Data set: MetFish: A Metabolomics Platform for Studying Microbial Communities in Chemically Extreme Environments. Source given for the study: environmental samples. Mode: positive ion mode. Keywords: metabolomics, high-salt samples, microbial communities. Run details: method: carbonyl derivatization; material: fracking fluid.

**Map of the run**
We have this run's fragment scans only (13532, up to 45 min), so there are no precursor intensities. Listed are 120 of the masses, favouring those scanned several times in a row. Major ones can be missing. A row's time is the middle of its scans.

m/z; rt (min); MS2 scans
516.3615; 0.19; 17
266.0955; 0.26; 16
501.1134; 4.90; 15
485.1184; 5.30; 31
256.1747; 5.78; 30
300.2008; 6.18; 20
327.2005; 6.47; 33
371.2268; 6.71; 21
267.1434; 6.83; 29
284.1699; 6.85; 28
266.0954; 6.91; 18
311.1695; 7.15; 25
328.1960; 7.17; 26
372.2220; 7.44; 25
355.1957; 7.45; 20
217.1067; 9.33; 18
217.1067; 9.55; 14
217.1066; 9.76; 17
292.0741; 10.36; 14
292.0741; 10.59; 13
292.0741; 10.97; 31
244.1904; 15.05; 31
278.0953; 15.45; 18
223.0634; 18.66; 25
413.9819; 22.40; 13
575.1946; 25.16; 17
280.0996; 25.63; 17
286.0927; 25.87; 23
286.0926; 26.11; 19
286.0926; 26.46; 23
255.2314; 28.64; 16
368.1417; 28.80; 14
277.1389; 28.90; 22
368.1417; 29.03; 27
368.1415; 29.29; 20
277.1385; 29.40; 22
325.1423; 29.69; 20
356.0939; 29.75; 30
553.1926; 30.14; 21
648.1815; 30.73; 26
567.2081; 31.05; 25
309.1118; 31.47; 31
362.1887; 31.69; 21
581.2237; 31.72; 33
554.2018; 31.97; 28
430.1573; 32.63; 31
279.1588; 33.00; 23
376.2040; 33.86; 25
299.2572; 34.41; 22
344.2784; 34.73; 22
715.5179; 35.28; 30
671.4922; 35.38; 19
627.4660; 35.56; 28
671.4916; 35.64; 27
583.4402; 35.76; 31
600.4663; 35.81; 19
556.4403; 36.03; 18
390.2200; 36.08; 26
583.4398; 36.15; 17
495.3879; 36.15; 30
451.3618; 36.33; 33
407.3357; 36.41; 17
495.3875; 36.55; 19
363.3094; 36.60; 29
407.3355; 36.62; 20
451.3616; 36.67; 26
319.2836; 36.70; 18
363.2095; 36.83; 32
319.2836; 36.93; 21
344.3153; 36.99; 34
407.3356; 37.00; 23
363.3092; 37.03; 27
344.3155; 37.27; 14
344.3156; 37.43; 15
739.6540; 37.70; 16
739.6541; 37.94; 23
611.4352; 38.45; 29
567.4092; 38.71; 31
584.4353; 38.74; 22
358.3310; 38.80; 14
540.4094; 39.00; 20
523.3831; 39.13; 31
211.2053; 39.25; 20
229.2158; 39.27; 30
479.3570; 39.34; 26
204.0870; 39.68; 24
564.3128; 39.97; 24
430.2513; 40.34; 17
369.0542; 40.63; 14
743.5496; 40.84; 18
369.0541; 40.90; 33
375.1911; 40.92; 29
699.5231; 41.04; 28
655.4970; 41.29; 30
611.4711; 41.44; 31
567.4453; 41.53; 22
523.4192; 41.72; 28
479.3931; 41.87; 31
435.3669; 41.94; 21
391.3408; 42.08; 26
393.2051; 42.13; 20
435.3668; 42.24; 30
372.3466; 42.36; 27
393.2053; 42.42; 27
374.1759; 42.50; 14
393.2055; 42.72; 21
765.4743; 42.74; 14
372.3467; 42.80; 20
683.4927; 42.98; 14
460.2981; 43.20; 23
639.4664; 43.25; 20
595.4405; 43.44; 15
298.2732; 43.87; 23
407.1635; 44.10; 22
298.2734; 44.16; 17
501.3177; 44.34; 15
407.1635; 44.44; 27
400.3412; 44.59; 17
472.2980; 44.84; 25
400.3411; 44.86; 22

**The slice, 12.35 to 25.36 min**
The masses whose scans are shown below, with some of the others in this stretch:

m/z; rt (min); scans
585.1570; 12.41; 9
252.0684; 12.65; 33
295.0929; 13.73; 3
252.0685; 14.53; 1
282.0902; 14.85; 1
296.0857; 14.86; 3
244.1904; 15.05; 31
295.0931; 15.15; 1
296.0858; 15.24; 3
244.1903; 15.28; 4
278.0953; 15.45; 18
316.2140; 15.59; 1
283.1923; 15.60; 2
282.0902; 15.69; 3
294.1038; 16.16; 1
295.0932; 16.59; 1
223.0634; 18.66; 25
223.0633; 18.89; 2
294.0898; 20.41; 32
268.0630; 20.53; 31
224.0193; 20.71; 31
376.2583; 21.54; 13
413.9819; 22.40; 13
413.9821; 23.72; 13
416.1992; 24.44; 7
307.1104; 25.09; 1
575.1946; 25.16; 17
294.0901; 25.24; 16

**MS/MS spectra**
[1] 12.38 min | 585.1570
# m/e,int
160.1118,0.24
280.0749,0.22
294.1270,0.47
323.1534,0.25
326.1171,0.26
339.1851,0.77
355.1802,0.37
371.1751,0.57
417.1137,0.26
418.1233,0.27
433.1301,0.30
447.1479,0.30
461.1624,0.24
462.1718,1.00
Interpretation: No confident match or formula.

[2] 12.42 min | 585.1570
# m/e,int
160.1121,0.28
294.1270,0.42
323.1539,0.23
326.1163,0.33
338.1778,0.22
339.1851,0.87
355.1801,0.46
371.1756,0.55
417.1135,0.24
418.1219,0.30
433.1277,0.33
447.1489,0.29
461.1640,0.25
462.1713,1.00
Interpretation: Low-mass fragments fit 160.1121 C11H14N+.

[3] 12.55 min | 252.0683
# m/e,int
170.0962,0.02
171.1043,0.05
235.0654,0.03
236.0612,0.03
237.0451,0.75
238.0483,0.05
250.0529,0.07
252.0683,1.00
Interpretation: Composition C12H14NO3S+; not identified further. This scan alone may not settle the call.

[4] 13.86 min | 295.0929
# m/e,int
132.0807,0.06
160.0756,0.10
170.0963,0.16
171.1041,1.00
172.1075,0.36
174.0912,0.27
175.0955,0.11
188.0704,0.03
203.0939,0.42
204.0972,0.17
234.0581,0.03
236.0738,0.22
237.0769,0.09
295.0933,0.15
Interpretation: Likely formula C13H15N3O3S ([M+H]+, ion C13H16N3O3S+). The selected precursor is its M+1 isotope peak.

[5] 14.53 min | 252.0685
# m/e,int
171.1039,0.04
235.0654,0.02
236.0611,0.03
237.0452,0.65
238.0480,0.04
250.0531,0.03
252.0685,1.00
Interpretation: Composition C12H14NO3S+; not identified further.

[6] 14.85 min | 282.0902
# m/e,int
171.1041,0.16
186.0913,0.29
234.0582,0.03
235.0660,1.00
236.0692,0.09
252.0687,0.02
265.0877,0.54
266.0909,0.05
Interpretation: Likely metal adduct ion.

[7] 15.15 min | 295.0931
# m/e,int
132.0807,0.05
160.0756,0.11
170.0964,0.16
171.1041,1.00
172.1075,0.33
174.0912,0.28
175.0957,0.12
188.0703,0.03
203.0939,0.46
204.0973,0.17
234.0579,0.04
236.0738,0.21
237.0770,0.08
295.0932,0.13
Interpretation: Likely formula C13H15N3O3S ([M+H]+, ion C13H16N3O3S+). The selected precursor is its M+1 isotope peak.

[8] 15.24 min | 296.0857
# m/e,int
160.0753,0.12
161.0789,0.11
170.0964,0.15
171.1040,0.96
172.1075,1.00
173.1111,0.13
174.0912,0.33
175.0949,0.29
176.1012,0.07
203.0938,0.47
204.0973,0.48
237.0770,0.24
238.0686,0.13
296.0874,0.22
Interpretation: Low-mass fragments fit 170.0964 C12H12N+.

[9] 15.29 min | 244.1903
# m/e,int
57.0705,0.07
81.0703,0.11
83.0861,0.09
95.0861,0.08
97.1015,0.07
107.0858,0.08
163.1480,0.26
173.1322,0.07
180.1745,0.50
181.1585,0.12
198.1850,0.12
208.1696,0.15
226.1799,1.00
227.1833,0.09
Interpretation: Likely formula C13H25NO3 ([M+H]+, ion C13H26NO3+).
Annotated peaks: 57.0705 C4H9+; 81.0703 C6H9+; 83.0861 C6H11+; 95.0861 C7H11+; 97.1015 C7H13+; 107.0858 C8H11+; 163.1480 C12H19+; 173.1322 C13H17+; 180.1745 C12H22N+ (loss of CH2O2 + H2O); 181.1585 C12H21O+ (loss of CH5NO2); 198.1850 C12H24NO+ (loss of CH2O2); 208.1696 C13H22NO+ (loss of 2 H2O)
Candidates for C13H25NO3 [M+H]+, with the chance of each: 13-amino-13-oxotridecanoic acid, NC(=O)CCCCCCCCCCCC(=O)O (in silico): 0.21; none of these: 0.79

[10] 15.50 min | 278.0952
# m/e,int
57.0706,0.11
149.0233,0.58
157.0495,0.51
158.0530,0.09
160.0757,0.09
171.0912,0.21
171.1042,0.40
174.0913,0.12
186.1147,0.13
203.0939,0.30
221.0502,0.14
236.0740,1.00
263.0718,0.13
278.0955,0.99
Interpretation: Likely formula C13H15N3O2S ([M+H]+, ion C13H16N3O2S+).
Annotated peaks: 57.0706 C4H9+; 160.0757 C10H10NO+; 203.0939 C12H13NO2+•; 236.0740 C12H14NO2S+ (loss of CH2N2); 278.0955 C13H16N3O2S+ (precursor)
Candidates for C13H15N3O2S [M+H]+, with the chance of each: C=NNS(=O)(=O)c1cccc2c(N(C)C)cccc12: 0.43; none of these: 0.57

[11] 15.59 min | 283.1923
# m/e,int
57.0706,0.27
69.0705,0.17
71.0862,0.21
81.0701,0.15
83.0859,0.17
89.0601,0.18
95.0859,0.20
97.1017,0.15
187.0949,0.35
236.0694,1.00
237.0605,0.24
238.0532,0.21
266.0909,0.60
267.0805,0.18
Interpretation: Low-mass fragments fit 97.1017 C7H13+, 95.0859 C7H11+, 89.0601 C4H9O2+, 83.0859 C6H11+, 81.0701 C6H9+, 71.0862 C5H11+, 69.0705 C5H9+, 57.0706 C4H9+.

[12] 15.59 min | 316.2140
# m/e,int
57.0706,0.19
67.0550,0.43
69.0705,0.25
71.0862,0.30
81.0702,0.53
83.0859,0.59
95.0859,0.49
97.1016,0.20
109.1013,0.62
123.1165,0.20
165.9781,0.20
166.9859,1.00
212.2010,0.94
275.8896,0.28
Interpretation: Low-mass fragments fit 109.1013 C8H13+, 97.1016 C7H13+, 95.0859 C7H11+, 83.0859 C6H11+, 81.0702 C6H9+, 71.0862 C5H11+, 69.0705 C5H9+, 67.0550 C5H7+, 57.0706 C4H9+.

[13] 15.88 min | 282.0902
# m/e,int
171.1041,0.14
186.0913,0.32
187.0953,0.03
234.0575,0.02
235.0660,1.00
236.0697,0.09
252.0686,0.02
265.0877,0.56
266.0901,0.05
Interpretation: Likely metal adduct ion.

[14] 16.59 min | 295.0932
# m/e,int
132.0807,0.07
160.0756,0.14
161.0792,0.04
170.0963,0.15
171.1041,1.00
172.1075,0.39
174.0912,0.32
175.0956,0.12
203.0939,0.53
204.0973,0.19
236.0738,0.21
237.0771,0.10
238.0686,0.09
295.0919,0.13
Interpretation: Likely formula C13H15N3O3S ([M+H]+, ion C13H16N3O3S+). Likely class: Naphthalenes. The selected precursor is its M+1 isotope peak.

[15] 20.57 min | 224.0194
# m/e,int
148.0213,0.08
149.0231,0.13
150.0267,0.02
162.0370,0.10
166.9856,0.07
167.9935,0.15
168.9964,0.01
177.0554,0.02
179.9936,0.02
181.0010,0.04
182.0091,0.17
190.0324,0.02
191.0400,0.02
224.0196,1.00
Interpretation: Likely formula C10H9NOS2 ([M+H]+, ion C10H10NOS2+).
Annotated peaks: 148.0213 C8H6NS+ (loss of C2H4OS); 162.0370 C9H8NS+ (loss of CH2OS); 166.9856 C7H5NS2+•; 167.9935 C7H6NS2+ (loss of C3H4O); 179.9936 C8H6NS2+ (loss of C2H4O); 182.0091 C8H8NS2+ (loss of C2H2O); 190.0324 C10H8NOS+ (loss of H2S); 191.0400 C10H9NOS+•; 224.0196 C10H10NOS2+ (precursor)
Candidates for C10H9NOS2 [M+H]+, with the chance of each: 1-(1,3-benzothiazol-2-ylsulfanyl)propan-2-one, CC(=O)CSc1nc2ccccc2s1: 0.61; none of these: 0.39

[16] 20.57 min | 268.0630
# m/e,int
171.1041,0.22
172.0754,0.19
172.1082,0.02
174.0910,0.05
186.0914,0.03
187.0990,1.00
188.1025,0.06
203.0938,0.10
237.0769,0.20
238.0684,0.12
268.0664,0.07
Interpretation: Likely formula C12H13NO4S ([M+H]+, ion C12H14NO4S+).
Annotated peaks: 172.0754 C11H10NO+ (loss of CH4O3S); 187.0990 C12H13NO+•; 268.0664 C12H14NO4S+ (precursor)

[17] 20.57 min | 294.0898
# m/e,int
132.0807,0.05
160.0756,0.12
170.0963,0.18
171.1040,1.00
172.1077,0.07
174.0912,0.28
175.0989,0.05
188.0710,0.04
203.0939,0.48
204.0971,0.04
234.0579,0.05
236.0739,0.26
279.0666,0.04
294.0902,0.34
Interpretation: Likely formula C13H15N3O3S ([M+H]+, ion C13H16N3O3S+).
Annotated peaks: 132.0807 C9H10N+; 160.0756 C10H10NO+; 170.0963 C12H12N+; 203.0939 C12H13NO2+•; 236.0739 C12H14NO2S+ (loss of CH2N2O); 294.0902 C13H16N3O3S+ (precursor)
Candidates for C13H15N3O3S [M+H]+, with the chance of each: CN(C)c1cccc2c(S(=O)(=O)NNC=O)cccc12 (in silico): 0.13; none of these: 0.87

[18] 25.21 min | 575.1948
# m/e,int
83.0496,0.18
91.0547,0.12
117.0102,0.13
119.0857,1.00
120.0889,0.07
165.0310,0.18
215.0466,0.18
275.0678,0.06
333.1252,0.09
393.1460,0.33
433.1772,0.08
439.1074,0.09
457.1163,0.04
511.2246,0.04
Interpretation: Formula C25H25F3N8O5 ([M+H]+), rings plus double bonds: 16. No structure assigned.
Annotated peaks: 83.0496 C5H7O+; 91.0547 C7H7+; 117.0102 C3H2FN2O2+; 119.0857 C9H11+; 439.1074 C19H13F2N8O3+; 457.1163 C23H12F3N8+

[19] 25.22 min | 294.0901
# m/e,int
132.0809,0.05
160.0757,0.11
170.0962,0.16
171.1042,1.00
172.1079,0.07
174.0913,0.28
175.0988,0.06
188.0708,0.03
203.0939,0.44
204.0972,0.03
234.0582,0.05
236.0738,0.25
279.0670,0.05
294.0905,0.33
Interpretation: Likely formula C13H15N3O3S ([M+H]+, ion C13H16N3O3S+). Likely class: Naphthalenes.
Annotated peaks: 132.0809 C9H10N+; 160.0757 C10H10NO+; 170.0962 C12H12N+; 203.0939 C12H13NO2+•; 234.0582 C12H12NO2S+ (loss of CH4N2O); 294.0905 C13H16N3O3S+ (precursor)
Candidates for C13H15N3O3S [M+H]+, with the chance of each: CN(C)c1cccc2c(S(=O)(=O)NNC=O)cccc12 (in silico): 0.13; none of these: 0.87

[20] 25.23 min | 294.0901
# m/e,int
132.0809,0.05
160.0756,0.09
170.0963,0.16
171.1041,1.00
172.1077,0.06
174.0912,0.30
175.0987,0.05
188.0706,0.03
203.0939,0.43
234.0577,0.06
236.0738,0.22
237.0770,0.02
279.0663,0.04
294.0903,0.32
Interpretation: Likely formula C13H15N3O3S ([M+H]+, ion C13H16N3O3S+).
Annotated peaks: 132.0809 C9H10N+; 160.0756 C10H10NO+; 170.0963 C12H12N+; 203.0939 C12H13NO2+•; 294.0903 C13H16N3O3S+ (precursor)
Candidates for C13H15N3O3S [M+H]+, with the chance of each: CN(C)c1cccc2c(S(=O)(=O)NNC=O)cccc12 (in silico): 0.13; none of these: 0.87

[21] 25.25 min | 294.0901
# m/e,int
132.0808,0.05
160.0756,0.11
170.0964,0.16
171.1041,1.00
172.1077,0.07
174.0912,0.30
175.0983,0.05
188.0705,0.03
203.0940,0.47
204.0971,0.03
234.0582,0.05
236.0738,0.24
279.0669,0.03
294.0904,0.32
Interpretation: Likely formula C13H15N3O3S ([M+H]+, ion C13H16N3O3S+).
Annotated peaks: 132.0808 C9H10N+; 160.0756 C10H10NO+; 170.0964 C12H12N+; 203.0940 C12H13NO2+•; 234.0582 C12H12NO2S+ (loss of CH4N2O); 294.0904 C13H16N3O3S+ (precursor)
Candidates for C13H15N3O3S [M+H]+, with the chance of each: CN(C)c1cccc2c(S(=O)(=O)NNC=O)cccc12 (in silico): 0.13; none of these: 0.87

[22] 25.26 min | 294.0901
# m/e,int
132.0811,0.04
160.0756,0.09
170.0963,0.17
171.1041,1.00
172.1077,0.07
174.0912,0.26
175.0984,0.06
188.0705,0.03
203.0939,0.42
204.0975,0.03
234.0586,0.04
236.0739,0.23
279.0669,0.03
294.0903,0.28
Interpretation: Likely formula C13H15N3O3S ([M+H]+, ion C13H16N3O3S+).
Annotated peaks: 160.0756 C10H10NO+; 170.0963 C12H12N+; 203.0939 C12H13NO2+•; 234.0586 C12H12NO2S+ (loss of CH4N2O); 236.0739 C12H14NO2S+ (loss of CH2N2O); 294.0903 C13H16N3O3S+ (precursor)
Candidates for C13H15N3O3S [M+H]+, with the chance of each: CN(C)c1cccc2c(S(=O)(=O)NNC=O)cccc12 (in silico): 0.13; none of these: 0.87

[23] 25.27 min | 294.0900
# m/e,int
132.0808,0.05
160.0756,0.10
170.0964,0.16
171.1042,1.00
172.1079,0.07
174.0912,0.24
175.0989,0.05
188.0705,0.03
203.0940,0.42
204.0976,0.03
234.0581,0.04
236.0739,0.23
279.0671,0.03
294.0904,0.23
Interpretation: Likely formula C13H15N3O3S ([M+H]+, ion C13H16N3O3S+). Likely class: Naphthalenes.
Annotated peaks: 132.0808 C9H10N+; 160.0756 C10H10NO+; 170.0964 C12H12N+; 203.0940 C12H13NO2+•; 236.0739 C12H14NO2S+ (loss of CH2N2O); 294.0904 C13H16N3O3S+ (precursor)
Candidates for C13H15N3O3S [M+H]+, with the chance of each: CN(C)c1cccc2c(S(=O)(=O)NNC=O)cccc12 (in silico): 0.13; none of these: 0.87

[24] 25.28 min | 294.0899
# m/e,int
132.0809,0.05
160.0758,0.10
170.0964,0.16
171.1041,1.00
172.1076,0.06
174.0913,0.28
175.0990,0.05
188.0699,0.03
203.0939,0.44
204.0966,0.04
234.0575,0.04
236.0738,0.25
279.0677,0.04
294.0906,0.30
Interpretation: Likely formula C13H15N3O3S ([M+H]+, ion C13H16N3O3S+).
Annotated peaks: 132.0809 C9H10N+; 160.0758 C10H10NO+; 170.0964 C12H12N+; 203.0939 C12H13NO2+•; 294.0906 C13H16N3O3S+ (precursor)
Candidates for C13H15N3O3S [M+H]+, with the chance of each: CN(C)c1cccc2c(S(=O)(=O)NNC=O)cccc12 (in silico): 0.13; none of these: 0.87

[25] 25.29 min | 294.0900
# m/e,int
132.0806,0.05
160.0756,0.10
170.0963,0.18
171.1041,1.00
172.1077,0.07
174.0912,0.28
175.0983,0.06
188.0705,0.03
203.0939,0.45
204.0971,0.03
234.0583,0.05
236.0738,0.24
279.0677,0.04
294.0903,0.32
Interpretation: Likely formula C13H15N3O3S ([M+H]+, ion C13H16N3O3S+).
Annotated peaks: 132.0806 C9H10N+; 160.0756 C10H10NO+; 170.0963 C12H12N+; 203.0939 C12H13NO2+•; 234.0583 C12H12NO2S+ (loss of CH4N2O); 294.0903 C13H16N3O3S+ (precursor)
Candidates for C13H15N3O3S [M+H]+, with the chance of each: CN(C)c1cccc2c(S(=O)(=O)NNC=O)cccc12 (in silico): 0.13; none of these: 0.87

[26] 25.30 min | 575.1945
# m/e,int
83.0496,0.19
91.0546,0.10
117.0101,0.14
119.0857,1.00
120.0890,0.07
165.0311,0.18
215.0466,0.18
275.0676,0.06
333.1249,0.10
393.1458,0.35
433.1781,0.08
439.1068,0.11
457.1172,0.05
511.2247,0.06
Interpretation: Formula C28H24F2N8O4 ([M+H]+), rings plus double bonds: 20. No structure assigned.
Annotated peaks: 83.0496 C5H7O+; 91.0546 C7H7+; 117.0101 C3H2FN2O2+; 119.0857 C9H11+; 165.0311 C4H6FN2O4+; 433.1781 C26H21N6O+; 439.1068 C22H12FN8O2+; 457.1172 C22H14FN8O3+

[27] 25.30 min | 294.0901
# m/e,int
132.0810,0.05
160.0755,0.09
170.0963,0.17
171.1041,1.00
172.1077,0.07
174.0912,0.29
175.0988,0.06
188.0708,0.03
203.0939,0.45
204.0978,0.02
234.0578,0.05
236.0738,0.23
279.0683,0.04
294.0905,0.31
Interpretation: Likely formula C13H15N3O3S ([M+H]+, ion C13H16N3O3S+). Likely class: Naphthalenes.
Annotated peaks: 132.0810 C9H10N+; 160.0755 C10H10NO+; 170.0963 C12H12N+; 203.0939 C12H13NO2+•; 294.0905 C13H16N3O3S+ (precursor)
Candidates for C13H15N3O3S [M+H]+, with the chance of each: CN(C)c1cccc2c(S(=O)(=O)NNC=O)cccc12 (in silico): 0.13; none of these: 0.87

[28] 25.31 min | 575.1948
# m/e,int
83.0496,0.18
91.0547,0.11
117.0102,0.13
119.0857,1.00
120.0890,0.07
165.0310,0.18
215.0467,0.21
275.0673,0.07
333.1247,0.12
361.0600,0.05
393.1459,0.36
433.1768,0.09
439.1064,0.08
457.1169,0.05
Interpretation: Best formula C28H24F2N8O4 as [M+H]+; not identified further.
Annotated peaks: 83.0496 C5H7O+; 117.0102 C3H2FN2O2+; 119.0857 C9H11+; 275.0673 C19H9F2+; 439.1064 C22H12FN8O2+; 457.1169 C22H14FN8O3+

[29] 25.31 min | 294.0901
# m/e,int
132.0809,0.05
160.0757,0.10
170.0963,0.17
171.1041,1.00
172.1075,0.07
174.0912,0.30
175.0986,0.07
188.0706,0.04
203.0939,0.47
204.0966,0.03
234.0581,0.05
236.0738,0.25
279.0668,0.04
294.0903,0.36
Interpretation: Likely formula C13H15N3O3S ([M+H]+, ion C13H16N3O3S+).
Annotated peaks: 132.0809 C9H10N+; 160.0757 C10H10NO+; 170.0963 C12H12N+; 203.0939 C12H13NO2+•; 294.0903 C13H16N3O3S+ (precursor)
Candidates for C13H15N3O3S [M+H]+, with the chance of each: CN(C)c1cccc2c(S(=O)(=O)NNC=O)cccc12 (in silico): 0.13; none of these: 0.87

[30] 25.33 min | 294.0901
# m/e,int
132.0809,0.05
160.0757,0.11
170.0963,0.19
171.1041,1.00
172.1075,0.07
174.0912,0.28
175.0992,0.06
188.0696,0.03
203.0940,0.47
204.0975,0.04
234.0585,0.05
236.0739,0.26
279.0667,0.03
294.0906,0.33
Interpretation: Likely formula C13H15N3O3S ([M+H]+, ion C13H16N3O3S+).
Annotated peaks: 132.0809 C9H10N+; 160.0757 C10H10NO+; 170.0963 C12H12N+; 203.0940 C12H13NO2+•; 234.0585 C12H12NO2S+ (loss of CH4N2O); 236.0739 C12H14NO2S+ (loss of CH2N2O); 294.0906 C13H16N3O3S+ (precursor)
Candidates for C13H15N3O3S [M+H]+, with the chance of each: CN(C)c1cccc2c(S(=O)(=O)NNC=O)cccc12 (in silico): 0.13; none of these: 0.87

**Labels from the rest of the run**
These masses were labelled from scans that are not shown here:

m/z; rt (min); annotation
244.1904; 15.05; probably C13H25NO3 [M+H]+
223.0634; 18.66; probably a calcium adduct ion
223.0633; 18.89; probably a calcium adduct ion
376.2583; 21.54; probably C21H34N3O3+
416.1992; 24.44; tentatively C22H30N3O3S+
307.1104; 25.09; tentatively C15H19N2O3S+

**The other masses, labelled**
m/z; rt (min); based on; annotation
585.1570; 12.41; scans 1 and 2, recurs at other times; no label (perhaps background, or a peak's tail)
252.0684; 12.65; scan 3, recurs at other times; probably C12H14NO3S+ (perhaps background, or a peak's tail)
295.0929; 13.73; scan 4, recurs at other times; perhaps an isotope peak of C13H16N3O3S+ (perhaps background, or a peak's tail)
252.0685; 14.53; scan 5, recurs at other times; probably C12H14NO3S+ (perhaps background, or a peak's tail)
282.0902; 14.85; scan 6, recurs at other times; probably a metal adduct ion (perhaps background, or a peak's tail)
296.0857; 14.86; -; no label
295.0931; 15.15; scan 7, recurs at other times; perhaps an isotope peak of C13H16N3O3S+ (perhaps background, or a peak's tail)
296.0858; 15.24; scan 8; no label
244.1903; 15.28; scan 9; probably C13H25NO3 [M+H]+
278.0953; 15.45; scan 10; probably C13H15N3O2S [M+H]+
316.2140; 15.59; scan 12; no label
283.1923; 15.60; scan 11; no label
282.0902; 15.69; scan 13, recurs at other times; probably a metal adduct ion (perhaps background, or a peak's tail)
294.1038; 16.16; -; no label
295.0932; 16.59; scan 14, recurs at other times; perhaps an isotope peak of C13H16N3O3S+ (perhaps background, or a peak's tail)
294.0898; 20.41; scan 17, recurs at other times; probably C13H15N3O3S [M+H]+ (perhaps background, or a peak's tail)
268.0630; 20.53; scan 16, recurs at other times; probably C12H13NO4S [M+H]+ (perhaps background, or a peak's tail)
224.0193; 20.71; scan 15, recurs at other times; probably C10H9NOS2 [M+H]+ (perhaps background, or a peak's tail)
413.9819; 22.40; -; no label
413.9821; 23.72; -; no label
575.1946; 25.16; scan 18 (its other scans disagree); probably C25H25F3N8O5 [M+H]+
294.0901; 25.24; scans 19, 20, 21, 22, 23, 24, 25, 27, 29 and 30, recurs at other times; probably C13H15N3O3S [M+H]+ (perhaps background, or a peak's tail)